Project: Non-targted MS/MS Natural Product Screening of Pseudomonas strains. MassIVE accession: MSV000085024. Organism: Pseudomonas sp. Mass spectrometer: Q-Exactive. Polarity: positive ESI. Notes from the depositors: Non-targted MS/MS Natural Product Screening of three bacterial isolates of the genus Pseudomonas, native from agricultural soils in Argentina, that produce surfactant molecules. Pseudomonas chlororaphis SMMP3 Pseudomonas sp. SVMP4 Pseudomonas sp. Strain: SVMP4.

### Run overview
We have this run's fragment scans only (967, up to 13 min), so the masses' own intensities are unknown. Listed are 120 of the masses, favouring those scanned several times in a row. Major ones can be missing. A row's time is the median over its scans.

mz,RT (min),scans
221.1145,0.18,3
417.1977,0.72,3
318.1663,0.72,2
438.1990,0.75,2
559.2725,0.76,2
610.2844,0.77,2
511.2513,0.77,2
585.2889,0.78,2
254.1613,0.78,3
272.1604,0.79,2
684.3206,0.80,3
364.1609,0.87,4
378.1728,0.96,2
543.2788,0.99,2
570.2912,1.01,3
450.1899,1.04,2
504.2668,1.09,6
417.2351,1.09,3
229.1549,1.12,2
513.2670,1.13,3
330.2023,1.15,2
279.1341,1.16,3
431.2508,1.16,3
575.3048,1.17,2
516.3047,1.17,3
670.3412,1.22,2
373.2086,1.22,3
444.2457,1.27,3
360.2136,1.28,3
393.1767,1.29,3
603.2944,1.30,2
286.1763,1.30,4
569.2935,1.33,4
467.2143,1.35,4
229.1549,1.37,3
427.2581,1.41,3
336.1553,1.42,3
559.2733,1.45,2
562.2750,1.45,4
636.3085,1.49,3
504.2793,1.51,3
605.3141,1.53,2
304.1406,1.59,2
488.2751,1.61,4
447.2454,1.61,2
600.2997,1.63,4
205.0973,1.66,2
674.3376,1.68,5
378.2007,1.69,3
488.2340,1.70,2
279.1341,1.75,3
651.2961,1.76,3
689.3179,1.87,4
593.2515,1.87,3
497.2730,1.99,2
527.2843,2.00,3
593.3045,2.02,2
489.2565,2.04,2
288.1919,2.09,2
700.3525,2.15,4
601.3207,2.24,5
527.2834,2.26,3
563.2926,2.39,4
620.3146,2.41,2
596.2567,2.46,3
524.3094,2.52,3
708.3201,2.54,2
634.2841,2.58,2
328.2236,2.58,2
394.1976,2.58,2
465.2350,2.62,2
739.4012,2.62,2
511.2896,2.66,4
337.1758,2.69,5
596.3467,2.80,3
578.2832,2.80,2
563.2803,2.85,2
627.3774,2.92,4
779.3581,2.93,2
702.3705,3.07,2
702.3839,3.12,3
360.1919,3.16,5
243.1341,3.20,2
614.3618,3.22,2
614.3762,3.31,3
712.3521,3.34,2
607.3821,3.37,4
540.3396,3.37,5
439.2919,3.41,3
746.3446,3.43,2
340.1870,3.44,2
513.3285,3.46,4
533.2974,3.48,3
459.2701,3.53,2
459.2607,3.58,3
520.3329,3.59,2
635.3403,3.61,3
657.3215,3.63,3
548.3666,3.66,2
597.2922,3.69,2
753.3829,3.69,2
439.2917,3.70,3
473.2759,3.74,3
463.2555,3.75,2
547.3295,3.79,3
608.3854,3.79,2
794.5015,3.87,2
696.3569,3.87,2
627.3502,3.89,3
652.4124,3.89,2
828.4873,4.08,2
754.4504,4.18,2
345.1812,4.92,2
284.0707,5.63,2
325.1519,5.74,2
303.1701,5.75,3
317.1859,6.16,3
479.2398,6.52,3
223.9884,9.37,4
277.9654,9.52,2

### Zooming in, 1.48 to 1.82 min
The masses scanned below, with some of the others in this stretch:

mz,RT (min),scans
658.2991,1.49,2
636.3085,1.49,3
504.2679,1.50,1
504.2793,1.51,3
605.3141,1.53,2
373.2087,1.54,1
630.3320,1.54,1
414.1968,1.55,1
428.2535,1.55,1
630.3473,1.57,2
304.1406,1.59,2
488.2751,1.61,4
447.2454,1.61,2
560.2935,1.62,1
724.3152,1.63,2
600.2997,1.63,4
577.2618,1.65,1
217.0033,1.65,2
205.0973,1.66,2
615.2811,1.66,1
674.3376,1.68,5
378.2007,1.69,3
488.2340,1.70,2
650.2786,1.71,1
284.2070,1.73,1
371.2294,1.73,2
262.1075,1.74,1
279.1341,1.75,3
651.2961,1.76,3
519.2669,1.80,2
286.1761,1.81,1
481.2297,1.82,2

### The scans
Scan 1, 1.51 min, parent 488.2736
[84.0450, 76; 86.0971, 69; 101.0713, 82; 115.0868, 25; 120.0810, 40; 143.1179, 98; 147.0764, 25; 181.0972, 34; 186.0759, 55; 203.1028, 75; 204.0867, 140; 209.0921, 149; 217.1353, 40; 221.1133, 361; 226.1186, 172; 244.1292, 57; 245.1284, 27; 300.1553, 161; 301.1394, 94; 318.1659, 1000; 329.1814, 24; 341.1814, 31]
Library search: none. Candidate ion formulas, none certain: C24H39N3NaO6+, score 0.34. Fragments with one fitting formula: 143.1179 C7H15N2O+, 101.0713 C4H9N2O+, 84.0450 C4H6NO+.

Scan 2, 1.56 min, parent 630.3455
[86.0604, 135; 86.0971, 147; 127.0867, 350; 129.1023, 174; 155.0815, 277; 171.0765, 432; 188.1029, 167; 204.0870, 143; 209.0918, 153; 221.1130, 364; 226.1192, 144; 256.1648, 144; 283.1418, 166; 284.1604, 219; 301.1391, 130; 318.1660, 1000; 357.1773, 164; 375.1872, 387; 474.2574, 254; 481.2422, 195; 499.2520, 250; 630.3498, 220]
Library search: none. Formula: undetermined. Fragments with one fitting formula: 171.0765 C7H11N2O3+, 155.0815 C7H11N2O2+, 129.1023 C6H13N2O+, 127.0867 C6H11N2O+, 86.0604 C4H8NO+.

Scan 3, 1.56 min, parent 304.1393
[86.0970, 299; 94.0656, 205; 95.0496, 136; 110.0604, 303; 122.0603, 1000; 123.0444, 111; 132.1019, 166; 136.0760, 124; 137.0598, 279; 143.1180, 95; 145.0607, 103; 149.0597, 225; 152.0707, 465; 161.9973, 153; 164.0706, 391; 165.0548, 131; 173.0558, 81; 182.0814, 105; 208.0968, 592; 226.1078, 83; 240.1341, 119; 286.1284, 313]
The ion is C13H22NO7+.
Fragment ions:
- 86.0970 C5H12N+
- 94.0656 C6H8N+
- 95.0496 C6H7O+
- 110.0604 C6H8NO+
- 122.0603 C7H8NO+
- 123.0444 C7H7O2+
- 132.1019 C6H14NO2+
- 136.0760 C8H10NO+
- 137.0598 C8H9O2+
- 149.0597 C9H9O2+
- 152.0707 C8H10NO2+
- 164.0706 C9H10NO2+
- 165.0548 C9H9O3+
- 182.0814 C9H12NO3+
- 208.0968 C11H14NO3+
- 226.1078 C11H16NO4+ (loss of C2H6O3)
- 286.1284 C13H20NO6+ (loss of H2O)

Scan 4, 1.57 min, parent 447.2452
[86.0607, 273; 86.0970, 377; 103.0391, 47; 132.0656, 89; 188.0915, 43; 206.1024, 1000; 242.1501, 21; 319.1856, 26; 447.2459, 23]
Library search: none. Candidate ion formulas, none certain: C19H35N4O8+, score 0.32. Fragments with one fitting formula: 132.0656 C5H10NO3+, 86.0970 C5H12N+.

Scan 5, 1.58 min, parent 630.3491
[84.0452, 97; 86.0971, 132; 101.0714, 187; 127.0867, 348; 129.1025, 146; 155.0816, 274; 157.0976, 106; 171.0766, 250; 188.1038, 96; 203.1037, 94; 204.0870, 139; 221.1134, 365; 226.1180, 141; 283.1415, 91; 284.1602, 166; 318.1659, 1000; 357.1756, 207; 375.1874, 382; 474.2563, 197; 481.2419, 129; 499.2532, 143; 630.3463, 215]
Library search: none. Formula: undetermined. Fragments with one fitting formula: 171.0766 C7H11N2O3+, 157.0976 C7H13N2O2+, 155.0816 C7H11N2O2+, 129.1025 C6H13N2O+, 127.0867 C6H11N2O+, 101.0714 C4H9N2O+.

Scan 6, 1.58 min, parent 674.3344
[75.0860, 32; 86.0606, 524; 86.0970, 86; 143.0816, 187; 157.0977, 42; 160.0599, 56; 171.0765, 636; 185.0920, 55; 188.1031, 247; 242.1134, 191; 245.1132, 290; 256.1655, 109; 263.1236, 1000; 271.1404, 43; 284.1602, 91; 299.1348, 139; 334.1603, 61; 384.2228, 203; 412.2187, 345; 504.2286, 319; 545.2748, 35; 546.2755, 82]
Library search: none. Formula: undetermined. Fragments with one fitting formula: 171.0765 C7H11N2O3+, 143.0816 C6H11N2O2+, 86.0970 C5H12N+, 86.0606 C4H8NO+.

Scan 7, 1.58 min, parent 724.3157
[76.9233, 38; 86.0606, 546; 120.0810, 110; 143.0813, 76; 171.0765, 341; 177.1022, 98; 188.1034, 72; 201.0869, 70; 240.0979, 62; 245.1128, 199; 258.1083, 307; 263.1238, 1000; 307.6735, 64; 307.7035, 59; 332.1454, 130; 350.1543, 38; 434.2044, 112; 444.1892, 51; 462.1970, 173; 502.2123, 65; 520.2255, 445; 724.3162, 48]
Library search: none. Formula: undetermined. Fragments with one fitting formula: 171.0765 C7H11N2O3+, 143.0813 C6H11N2O2+, 120.0810 C8H10N+, 86.0606 C4H8NO+.

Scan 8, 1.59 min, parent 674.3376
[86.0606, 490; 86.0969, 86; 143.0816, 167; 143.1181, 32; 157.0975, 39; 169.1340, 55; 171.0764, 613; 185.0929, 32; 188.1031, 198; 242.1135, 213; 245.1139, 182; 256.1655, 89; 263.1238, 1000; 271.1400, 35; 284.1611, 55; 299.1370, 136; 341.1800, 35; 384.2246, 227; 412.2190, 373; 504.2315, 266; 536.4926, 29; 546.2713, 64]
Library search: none. Formula: undetermined. Fragments with one fitting formula: 171.0764 C7H11N2O3+, 169.1340 C9H17N2O+, 143.0816 C6H11N2O2+, 86.0969 C5H12N+, 86.0606 C4H8NO+.

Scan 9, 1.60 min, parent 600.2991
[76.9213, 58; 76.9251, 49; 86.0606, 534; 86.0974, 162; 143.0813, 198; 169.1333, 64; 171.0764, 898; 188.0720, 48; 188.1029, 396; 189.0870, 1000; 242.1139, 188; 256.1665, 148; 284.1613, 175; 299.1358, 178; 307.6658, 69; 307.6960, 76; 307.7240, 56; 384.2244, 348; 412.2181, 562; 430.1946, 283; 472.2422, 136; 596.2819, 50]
Likely formula C25H41N7O10 ([M+H]+, ion C25H42N7O10+).
Fragment ions:
- 86.0606 C4H8NO+
- 86.0974 C5H12N+
- 143.0813 C6H11N2O2+
- 169.1333 C9H17N2O+
- 171.0764 C7H11N2O3+
- 188.1029 C7H14N3O3+
- 189.0870 C7H13N2O4+
- 242.1139 C10H16N3O4+
- 256.1665 C12H22N3O3+
- 299.1358 C12H19N4O5+
- 412.2181 C17H34NO10+
- 430.1946 C17H28N5O8+

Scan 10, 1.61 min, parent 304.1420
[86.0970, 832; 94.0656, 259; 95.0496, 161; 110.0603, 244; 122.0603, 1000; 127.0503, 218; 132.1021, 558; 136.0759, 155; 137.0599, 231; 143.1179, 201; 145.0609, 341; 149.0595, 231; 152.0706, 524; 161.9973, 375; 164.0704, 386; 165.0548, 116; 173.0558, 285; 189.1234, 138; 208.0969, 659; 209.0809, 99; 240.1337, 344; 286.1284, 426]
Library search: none. Formula: undetermined. Fragments with one fitting formula: 152.0706 C8H10NO2+, 145.0609 C5H9N2O3+, 143.1179 C7H15N2O+, 137.0599 C8H9O2+, 136.0759 C8H10NO+, 132.1021 C6H14NO2+, 127.0503 C5H7N2O2+, 122.0603 C7H8NO+, 110.0603 C6H8NO+, 95.0496 C6H7O+, 94.0656 C6H8N+, 86.0970 C5H12N+.

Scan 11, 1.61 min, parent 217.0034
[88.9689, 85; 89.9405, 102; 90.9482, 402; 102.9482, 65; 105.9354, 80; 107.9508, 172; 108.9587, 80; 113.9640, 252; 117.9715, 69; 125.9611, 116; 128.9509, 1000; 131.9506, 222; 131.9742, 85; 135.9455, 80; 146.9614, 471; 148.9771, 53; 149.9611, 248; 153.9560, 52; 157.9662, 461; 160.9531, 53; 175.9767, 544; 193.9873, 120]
Reads as inorganic or metal-containing ion.

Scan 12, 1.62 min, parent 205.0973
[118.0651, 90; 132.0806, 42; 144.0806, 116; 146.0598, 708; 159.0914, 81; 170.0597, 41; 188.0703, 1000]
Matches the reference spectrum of Tryptophan. Formula C11H12N2O2, ion [M+H]+, structure c12ccccc1[nH]cc2CC(N)C(=O)O. Could also be O=C(O)CNCc1c[nH]c2ccccc12.
Fragment ions:
- 118.0651 C8H8N+ (loss of C3H5NO2)
- 132.0806 C9H10N+ (loss of C2H3NO2)
- 144.0806 C10H10N+ (loss of CH3NO2)
- 146.0598 C9H8NO+ (loss of C2H5NO)
- 159.0914 C10H11N2+ (loss of CH2O2)
- 170.0597 C11H8NO+ (loss of H2O + NH3)
- 188.0703 C11H10NO2+ (loss of NH3)

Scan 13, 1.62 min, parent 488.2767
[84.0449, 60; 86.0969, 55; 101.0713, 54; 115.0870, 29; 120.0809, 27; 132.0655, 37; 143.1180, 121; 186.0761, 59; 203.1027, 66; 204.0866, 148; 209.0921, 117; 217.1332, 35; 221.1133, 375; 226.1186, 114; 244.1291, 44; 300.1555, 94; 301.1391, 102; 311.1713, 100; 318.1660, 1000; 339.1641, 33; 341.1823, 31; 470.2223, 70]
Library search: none. Formula: undetermined. Fragments with one fitting formula: 143.1180 C7H15N2O+, 101.0713 C4H9N2O+, 86.0969 C5H12N+, 84.0449 C4H6NO+.

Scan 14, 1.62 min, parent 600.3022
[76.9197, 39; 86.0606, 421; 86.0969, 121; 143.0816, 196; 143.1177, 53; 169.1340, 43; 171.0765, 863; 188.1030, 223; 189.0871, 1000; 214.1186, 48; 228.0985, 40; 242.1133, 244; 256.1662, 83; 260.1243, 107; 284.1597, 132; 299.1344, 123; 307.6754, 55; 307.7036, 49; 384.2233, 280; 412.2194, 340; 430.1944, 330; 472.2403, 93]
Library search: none. Formula: undetermined. Fragments with one fitting formula: 171.0765 C7H11N2O3+, 143.1177 C7H15N2O+, 143.0816 C6H11N2O2+, 86.0969 C5H12N+, 86.0606 C4H8NO+.

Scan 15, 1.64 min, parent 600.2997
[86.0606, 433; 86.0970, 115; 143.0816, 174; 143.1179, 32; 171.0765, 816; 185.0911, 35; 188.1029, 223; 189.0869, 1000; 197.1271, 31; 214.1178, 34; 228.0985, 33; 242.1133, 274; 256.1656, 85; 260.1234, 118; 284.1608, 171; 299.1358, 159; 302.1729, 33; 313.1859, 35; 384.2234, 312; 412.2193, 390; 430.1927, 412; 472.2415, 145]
Likely formula C25H41N7O10 ([M+H]+, ion C25H42N7O10+).
Fragment ions:
- 86.0606 C4H8NO+
- 86.0970 C5H12N+
- 143.0816 C6H11N2O2+
- 171.0765 C7H11N2O3+
- 188.1029 C7H14N3O3+
- 189.0869 C7H13N2O4+
- 242.1133 C10H16N3O4+
- 256.1656 C12H22N3O3+
- 260.1234 C8H16N6O4+•
- 284.1608 C13H22N3O4+
- 299.1358 C12H19N4O5+
- 384.2234 C16H34NO9+
- 430.1927 C17H28N5O8+
- 472.2415 C20H34N5O8+

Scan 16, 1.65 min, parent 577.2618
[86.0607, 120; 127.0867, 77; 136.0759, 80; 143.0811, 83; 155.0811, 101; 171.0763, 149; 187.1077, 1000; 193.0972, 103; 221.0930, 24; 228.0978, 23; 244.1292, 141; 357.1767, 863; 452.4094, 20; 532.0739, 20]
Likely formula C26H36N6O9 ([M+H]+, ion C26H37N6O9+).
Structure candidates for C26H36N6O9 [M+H]+, most likely first:
- CC(NC(=O)C1CCCN1C(=O)CNC(=O)C1CC(O)CN1C(=O)C(Cc1ccc(O)cc1)NC(=O)CN)C(=O)O (in silico) 16%
- not listed 84%
Fragment ions:
- 86.0607 C4H8NO+
- 127.0867 C6H11N2O+
- 136.0759 C8H10NO+
- 143.0811 C6H11N2O2+
- 155.0811 C7H11N2O2+
- 171.0763 C7H11N2O3+
- 187.1077 C8H15N2O3+
- 193.0972 C10H13N2O2+
- 244.1292 C10H18N3O4+
- 357.1767 C15H25N4O6+

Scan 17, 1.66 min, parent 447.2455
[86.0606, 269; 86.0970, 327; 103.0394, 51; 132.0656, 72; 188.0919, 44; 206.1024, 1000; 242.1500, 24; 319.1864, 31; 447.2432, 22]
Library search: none. Candidate ion formulas, none certain: C19H35N4O8+, score 0.10. Fragments with one fitting formula: 132.0656 C5H10NO3+, 103.0394 C4H7O3+, 86.0970 C5H12N+, 86.0606 C4H8NO+.

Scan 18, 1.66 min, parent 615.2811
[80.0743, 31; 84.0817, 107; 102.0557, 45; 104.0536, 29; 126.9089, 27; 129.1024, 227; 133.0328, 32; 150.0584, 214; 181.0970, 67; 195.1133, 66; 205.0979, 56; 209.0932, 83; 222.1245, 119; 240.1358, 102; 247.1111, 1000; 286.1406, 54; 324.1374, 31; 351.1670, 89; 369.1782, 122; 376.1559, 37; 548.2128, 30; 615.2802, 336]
Likely formula C26H42N6O9S ([M+H]+, ion C26H43N6O9S+). Class: Polypeptides.
Structure candidates for C26H42N6O9S [M+H]+, most likely first:
- CSCCC(NC(=O)C1CCCN1C(=O)C(CCC(=O)O)NC(=O)C(CCCCN)NC(=O)C1CCC(=O)N1)C(=O)O (in silico) 23%
- not listed 77%
Fragment ions:
- 84.0817 C5H10N+
- 102.0557 C4H8NO2+
- 129.1024 C6H13N2O+
- 150.0584 C5H12NO2S+
- 181.0970 C9H13N2O2+
- 195.1133 C10H15N2O2+
- 205.0979 C11H13N2O2+
- 209.0932 C10H13N2O3+
- 222.1245 C11H16N3O2+
- 286.1406 C12H20N3O5+
- 351.1670 C16H23N4O5+
- 369.1782 C16H25N4O6+
- 615.2802 C26H43N6O9S+ precursor

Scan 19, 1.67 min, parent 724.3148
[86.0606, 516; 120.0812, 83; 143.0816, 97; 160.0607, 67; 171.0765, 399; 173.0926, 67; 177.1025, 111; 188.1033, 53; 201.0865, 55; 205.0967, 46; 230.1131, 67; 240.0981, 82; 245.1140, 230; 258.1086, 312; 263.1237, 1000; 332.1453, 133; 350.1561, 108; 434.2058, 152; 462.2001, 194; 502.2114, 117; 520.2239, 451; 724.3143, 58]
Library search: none. Formula: undetermined. Fragments with one fitting formula: 173.0926 C7H13N2O3+, 171.0765 C7H11N2O3+, 160.0607 C6H10NO4+, 143.0816 C6H11N2O2+, 120.0812 C8H10N+, 86.0606 C4H8NO+.

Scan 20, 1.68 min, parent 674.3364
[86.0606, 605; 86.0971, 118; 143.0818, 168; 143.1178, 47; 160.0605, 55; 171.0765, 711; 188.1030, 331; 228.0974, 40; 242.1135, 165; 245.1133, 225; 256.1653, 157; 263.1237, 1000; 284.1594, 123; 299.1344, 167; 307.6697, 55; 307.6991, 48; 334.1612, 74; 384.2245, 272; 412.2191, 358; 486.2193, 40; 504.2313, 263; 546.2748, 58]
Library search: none. Formula: undetermined. Fragments with one fitting formula: 171.0765 C7H11N2O3+, 160.0605 C6H10NO4+, 143.0818 C6H11N2O2+, 86.0606 C4H8NO+.

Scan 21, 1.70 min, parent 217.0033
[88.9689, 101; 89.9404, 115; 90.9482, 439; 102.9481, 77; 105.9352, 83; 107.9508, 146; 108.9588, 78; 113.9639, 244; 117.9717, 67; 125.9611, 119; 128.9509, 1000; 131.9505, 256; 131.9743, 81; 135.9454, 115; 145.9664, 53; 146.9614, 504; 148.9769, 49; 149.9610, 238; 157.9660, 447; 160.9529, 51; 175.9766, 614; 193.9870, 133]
Reads as inorganic or metal-containing ion.

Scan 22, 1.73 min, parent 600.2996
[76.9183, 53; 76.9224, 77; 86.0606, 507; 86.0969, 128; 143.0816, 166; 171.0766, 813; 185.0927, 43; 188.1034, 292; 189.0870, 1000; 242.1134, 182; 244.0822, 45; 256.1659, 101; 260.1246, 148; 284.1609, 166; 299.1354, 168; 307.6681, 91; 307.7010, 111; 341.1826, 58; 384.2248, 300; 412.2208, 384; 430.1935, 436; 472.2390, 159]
Likely formula C25H41N7O10 ([M+H]+, ion C25H42N7O10+).
Fragment ions:
- 86.0606 C4H8NO+
- 86.0969 C5H12N+
- 143.0816 C6H11N2O2+
- 171.0766 C7H11N2O3+
- 185.0927 C8H13N2O3+
- 188.1034 C7H14N3O3+
- 189.0870 C7H13N2O4+
- 242.1134 C10H16N3O4+
- 256.1659 C12H22N3O3+
- 260.1246 C10H18N3O5+
- 284.1609 C13H22N3O4+
- 299.1354 C12H19N4O5+
- 341.1826 C15H25N4O5+
- 384.2248 C17H30N5O5+
- 430.1935 C17H28N5O8+

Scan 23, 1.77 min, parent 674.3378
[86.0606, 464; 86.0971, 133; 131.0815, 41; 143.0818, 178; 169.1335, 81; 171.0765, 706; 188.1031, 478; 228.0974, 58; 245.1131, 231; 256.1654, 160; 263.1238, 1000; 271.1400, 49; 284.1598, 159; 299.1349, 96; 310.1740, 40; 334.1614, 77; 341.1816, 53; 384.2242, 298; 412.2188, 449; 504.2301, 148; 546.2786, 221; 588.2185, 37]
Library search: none. Formula: undetermined. Fragments with one fitting formula: 171.0765 C7H11N2O3+, 169.1335 C9H17N2O+, 143.0818 C6H11N2O2+, 86.0606 C4H8NO+.

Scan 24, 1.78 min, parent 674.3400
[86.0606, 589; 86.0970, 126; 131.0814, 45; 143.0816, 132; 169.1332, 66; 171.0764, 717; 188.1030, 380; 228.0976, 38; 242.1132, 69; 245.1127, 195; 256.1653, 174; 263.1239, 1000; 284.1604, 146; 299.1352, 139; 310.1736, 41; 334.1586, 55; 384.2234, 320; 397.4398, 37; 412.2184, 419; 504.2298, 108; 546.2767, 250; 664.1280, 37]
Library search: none. Candidate ion formulas, none certain: C33H48N5O10+, score 0.10. Fragments with one fitting formula: 171.0764 C7H11N2O3+, 169.1332 C9H17N2O+, 143.0816 C6H11N2O2+, 86.0970 C5H12N+, 86.0606 C4H8NO+.

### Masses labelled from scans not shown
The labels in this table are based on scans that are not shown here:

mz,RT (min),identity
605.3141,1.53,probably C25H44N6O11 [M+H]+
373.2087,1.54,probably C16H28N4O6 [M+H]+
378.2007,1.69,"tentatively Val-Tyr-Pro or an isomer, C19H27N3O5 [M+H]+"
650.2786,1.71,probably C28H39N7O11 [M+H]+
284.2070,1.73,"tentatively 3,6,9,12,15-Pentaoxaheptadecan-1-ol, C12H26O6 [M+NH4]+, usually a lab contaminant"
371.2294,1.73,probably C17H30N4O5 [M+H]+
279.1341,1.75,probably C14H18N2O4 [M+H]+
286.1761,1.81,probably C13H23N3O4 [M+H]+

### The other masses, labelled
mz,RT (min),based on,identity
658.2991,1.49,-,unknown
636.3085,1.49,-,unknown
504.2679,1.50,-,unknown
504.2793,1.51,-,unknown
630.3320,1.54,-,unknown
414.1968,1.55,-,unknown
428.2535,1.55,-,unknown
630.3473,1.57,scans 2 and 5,unknown
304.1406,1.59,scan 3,C13H22NO7+
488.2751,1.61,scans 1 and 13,unknown
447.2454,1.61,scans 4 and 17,unknown
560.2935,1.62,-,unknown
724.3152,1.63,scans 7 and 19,unknown
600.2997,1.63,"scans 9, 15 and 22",probably C25H41N7O10 [M+H]+
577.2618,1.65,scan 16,probably C26H36N6O9 [M+H]+
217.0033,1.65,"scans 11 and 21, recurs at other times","probably an inorganic or metal-containing ion (perhaps background, or a peak's tail)"
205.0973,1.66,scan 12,"putatively Tryptophan or an isomer, C11H12N2O2 [M+H]+"
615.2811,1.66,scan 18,probably C26H42N6O9S [M+H]+
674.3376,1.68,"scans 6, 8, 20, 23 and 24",unknown
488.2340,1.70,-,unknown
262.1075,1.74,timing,probably [M+H-NH3]+ of the molecule that gives 279.1341 (C14H18N2O4)
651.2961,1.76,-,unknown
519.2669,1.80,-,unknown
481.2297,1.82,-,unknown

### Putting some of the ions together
- At 1.75 min, 2 masses probably come from one molecule, C14H18N2O4: 279.1341 [M+H]+ and 262.1075 [M+H-NH3]+.